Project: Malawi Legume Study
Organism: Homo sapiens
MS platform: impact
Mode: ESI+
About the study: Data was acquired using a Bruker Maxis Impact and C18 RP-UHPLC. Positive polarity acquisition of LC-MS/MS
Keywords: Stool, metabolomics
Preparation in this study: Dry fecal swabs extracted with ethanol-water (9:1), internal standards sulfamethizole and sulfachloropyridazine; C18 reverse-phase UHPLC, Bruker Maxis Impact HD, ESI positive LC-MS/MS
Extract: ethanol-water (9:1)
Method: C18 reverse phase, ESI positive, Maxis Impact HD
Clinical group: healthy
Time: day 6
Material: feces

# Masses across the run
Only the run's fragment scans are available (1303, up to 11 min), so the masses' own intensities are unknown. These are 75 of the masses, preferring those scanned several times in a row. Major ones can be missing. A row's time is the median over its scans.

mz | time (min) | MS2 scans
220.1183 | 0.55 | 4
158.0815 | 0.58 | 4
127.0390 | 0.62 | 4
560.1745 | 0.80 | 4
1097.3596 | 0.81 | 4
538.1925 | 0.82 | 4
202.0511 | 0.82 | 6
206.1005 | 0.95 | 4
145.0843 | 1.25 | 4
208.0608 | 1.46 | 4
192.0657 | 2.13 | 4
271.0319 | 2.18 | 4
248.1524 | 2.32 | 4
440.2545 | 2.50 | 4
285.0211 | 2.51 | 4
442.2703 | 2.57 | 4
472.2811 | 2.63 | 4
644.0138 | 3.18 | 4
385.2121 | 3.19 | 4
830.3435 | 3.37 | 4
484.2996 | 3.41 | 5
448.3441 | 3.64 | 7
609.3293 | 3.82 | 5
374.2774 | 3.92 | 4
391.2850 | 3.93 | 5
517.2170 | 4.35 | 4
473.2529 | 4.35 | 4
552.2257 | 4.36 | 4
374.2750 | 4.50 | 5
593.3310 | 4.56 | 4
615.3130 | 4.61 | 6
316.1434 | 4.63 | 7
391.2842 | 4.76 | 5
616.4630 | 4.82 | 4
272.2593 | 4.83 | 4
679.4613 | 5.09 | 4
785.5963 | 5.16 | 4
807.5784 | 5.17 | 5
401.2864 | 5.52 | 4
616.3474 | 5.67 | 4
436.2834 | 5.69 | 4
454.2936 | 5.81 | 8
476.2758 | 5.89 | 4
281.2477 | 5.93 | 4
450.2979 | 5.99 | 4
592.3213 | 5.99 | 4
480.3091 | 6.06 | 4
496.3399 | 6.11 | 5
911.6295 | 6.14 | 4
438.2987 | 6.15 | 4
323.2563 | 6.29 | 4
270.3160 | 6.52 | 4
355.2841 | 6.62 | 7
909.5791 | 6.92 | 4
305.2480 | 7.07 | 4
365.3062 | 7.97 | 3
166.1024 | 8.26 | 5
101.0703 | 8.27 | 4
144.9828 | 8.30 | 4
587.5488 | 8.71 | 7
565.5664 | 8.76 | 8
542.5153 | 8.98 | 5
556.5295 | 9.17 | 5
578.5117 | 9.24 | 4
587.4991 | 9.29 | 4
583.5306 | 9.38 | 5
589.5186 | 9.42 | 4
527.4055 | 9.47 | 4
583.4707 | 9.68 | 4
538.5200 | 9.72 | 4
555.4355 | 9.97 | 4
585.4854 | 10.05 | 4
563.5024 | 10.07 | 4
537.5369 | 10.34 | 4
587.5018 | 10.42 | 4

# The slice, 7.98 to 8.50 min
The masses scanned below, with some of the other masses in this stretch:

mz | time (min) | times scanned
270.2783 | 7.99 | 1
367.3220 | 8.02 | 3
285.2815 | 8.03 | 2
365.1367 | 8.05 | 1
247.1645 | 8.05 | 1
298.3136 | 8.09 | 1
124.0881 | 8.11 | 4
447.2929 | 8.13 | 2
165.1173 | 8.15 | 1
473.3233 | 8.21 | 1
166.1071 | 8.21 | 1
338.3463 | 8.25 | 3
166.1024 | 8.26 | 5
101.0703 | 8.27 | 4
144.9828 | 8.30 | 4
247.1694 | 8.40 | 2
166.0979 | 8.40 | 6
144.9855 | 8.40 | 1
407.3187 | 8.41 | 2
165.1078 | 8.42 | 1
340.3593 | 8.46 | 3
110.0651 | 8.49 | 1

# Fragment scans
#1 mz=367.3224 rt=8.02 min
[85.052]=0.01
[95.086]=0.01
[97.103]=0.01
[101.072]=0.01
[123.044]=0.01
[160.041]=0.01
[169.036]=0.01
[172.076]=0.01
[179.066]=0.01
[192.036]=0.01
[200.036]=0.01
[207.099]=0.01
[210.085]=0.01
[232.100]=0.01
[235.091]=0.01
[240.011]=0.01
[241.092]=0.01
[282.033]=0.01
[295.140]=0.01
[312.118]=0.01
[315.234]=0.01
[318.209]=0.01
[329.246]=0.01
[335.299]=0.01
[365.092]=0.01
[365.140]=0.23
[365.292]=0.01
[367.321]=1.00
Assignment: Ion formula probably C21H44NaO3+. A better scan would help confirm this.

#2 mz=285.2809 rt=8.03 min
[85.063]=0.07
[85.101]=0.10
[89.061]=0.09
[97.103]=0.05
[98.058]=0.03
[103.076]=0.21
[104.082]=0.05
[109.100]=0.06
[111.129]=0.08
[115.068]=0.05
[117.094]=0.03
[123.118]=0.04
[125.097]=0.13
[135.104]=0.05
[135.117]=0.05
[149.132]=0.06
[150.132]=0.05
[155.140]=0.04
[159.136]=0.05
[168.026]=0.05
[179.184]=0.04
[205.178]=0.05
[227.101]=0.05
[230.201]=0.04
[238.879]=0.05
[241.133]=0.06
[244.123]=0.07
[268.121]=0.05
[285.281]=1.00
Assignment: Ion C18H37O2+, likely [M+H]+ of C18H36O2; structure open.

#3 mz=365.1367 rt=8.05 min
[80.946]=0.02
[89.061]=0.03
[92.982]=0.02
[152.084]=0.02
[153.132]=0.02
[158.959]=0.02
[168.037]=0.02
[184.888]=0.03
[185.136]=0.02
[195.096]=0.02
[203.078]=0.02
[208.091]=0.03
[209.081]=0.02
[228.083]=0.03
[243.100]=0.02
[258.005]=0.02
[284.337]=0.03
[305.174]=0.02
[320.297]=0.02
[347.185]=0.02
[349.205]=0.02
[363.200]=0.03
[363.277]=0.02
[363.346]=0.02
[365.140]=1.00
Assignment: Ion formula probably C20H22NaO5+. Another ion of the same compound would help confirm this.

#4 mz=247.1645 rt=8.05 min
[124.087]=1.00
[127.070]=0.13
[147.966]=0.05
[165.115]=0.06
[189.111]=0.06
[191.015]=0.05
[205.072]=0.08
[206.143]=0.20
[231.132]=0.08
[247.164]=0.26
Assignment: Ion formula C12H19N6+; adduct and structure open. A better scan would help confirm this.
Peak assignments:
  247.164: C12H19N6+ precursor
  165.115: C8H13N4+ (loss of C4H6N2)
  124.087: C6H10N3+

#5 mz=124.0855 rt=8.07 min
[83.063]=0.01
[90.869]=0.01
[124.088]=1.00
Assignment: Ion formula C6H10N3+; adduct and structure open. A better scan would help confirm this.

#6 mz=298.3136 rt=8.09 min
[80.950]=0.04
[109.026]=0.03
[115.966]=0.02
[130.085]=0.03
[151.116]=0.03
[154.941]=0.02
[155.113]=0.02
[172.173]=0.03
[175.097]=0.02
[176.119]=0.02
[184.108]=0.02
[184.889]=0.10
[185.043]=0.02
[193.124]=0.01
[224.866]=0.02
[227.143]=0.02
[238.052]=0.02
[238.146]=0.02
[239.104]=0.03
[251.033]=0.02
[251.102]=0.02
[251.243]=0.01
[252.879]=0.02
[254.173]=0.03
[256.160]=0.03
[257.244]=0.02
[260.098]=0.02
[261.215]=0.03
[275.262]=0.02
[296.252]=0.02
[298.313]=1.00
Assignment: Ion formula probably C19H40NO+. A better scan would help confirm this.

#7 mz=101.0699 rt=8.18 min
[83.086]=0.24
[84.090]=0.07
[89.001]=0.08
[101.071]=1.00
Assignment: Ion formula probably C4H9N2O+.

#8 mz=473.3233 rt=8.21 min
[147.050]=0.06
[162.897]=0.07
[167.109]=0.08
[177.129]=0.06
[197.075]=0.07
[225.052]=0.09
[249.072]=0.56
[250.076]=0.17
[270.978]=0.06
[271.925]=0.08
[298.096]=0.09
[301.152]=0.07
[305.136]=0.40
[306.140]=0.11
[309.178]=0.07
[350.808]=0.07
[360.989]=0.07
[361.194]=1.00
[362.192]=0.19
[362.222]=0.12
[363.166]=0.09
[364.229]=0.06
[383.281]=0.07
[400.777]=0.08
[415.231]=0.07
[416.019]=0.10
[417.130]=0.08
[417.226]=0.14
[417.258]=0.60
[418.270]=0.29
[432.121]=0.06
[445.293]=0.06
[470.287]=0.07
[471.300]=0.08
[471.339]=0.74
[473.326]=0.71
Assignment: Ion formula probably C29H45O5+.

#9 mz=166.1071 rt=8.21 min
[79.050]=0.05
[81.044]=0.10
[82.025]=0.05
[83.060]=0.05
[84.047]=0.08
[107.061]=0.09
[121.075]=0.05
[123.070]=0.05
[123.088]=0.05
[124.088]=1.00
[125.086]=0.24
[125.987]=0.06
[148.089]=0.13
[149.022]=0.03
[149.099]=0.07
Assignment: Unassigned.

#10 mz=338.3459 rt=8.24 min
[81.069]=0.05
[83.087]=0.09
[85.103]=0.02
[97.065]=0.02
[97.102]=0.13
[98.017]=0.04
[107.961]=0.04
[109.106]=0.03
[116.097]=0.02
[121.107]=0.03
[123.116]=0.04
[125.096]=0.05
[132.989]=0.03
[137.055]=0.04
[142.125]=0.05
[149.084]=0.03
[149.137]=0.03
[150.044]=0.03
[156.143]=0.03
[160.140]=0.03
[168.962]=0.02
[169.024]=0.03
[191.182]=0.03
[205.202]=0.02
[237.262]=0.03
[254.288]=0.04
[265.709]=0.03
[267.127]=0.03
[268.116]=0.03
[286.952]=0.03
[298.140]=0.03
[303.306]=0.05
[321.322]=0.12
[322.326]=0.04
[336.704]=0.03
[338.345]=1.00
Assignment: Ion formula C22H44NO+; adduct and structure open. A better scan would help confirm this.

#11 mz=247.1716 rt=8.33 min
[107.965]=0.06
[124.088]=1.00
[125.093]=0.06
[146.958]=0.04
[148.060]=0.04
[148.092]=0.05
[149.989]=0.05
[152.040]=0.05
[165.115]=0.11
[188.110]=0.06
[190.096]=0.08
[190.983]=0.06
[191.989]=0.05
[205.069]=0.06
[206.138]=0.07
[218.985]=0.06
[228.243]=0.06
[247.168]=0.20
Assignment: Ion formula probably C16H23O2+. A better scan would help confirm this.

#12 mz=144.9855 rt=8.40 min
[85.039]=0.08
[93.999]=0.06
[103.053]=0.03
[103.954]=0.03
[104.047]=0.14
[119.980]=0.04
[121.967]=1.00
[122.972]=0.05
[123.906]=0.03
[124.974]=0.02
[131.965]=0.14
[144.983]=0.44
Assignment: Likely inorganic or metal-containing ion. A better scan would help confirm this.

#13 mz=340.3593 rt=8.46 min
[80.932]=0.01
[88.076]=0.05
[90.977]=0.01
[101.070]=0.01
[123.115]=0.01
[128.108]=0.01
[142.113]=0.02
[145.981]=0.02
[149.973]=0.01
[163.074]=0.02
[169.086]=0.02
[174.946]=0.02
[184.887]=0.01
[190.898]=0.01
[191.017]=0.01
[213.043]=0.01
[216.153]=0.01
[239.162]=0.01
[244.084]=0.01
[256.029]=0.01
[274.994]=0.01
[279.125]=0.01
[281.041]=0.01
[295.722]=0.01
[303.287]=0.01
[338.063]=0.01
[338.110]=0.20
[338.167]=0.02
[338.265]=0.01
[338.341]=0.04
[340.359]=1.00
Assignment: Ion formula probably C22H46NO+. A better scan would help confirm this.

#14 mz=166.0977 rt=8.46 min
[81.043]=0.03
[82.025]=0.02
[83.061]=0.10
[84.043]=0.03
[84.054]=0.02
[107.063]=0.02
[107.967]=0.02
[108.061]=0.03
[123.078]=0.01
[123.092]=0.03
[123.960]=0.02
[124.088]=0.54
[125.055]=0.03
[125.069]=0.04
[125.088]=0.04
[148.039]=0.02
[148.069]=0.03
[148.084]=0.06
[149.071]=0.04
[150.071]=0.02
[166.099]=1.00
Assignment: Ion C8H12N3O+, likely [M+H]+ of C8H11N3O; structure open.
Peak assignments:
  166.099: C8H12N3O+ precursor
  149.071: C8H9N2O+ (loss of NH3)
  125.069: C6H9N2O+ (loss of C2H3N)
  124.088: C6H10N3+ (loss of C2H2O)
  123.092: C7H11N2+ (loss of HNCO)
  84.054: C3H6N3+ (loss of C5H6O)
  84.043: C4H6NO+ (loss of C4H6N2)
  83.061: C4H7N2+ (loss of C4H5NO)
  81.043: C4H5N2+ (loss of C4H7NO)
Possible structures for C8H11N3O [M+H]+ (probability):
  N-(2,4-diaminophenyl)acetamide, CC(=O)Nc1ccc(N)cc1N: 6%
  CC(=O)Nc1ccc(C)c(N)n1 (in silico): 5%
  CC(=O)Nc1nc(N)ccc1C (in silico): 4%
  CC(=O)Nc1cc(C)cc(N)n1 (in silico): 4%
  other: 81%

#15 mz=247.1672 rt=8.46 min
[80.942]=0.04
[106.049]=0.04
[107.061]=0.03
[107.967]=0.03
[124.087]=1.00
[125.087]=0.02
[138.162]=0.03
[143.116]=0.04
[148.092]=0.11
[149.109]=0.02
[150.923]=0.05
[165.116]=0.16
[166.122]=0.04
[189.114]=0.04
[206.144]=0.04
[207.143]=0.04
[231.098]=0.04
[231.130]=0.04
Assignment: Ion formula probably C12H19N6+. A better scan would help confirm this.
Peak assignments:
  189.114: C10H13N4+ (loss of C2H6N2)
  124.087: C6H10N3+

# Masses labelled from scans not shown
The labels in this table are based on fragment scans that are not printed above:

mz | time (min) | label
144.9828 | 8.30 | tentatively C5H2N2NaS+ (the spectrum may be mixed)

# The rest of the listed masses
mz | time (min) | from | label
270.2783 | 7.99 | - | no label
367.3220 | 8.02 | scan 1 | tentatively C21H44NaO3+
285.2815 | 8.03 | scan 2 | probably C18H36O2 [M+H]+
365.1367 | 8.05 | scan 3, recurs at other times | tentatively C20H22NaO5+ (perhaps background, or a peak's tail)
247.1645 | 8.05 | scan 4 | probably C12H19N6+
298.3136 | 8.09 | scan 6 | tentatively C19H40NO+
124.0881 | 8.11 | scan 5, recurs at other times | probably C6H10N3+ (perhaps background, or a peak's tail)
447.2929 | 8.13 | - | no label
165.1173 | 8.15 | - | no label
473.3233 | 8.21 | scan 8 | tentatively C29H45O5+
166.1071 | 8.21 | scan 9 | no label
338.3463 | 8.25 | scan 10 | probably C22H44NO+
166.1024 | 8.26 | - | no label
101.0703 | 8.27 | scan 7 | tentatively C4H9N2O+
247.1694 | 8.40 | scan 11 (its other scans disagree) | tentatively C16H23O2+
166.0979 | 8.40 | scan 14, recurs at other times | probably C8H11N3O [M+H]+ (perhaps background, or a peak's tail)
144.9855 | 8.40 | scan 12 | probably an inorganic or metal-containing ion
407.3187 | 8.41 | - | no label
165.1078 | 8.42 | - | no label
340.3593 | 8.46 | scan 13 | tentatively C22H46NO+
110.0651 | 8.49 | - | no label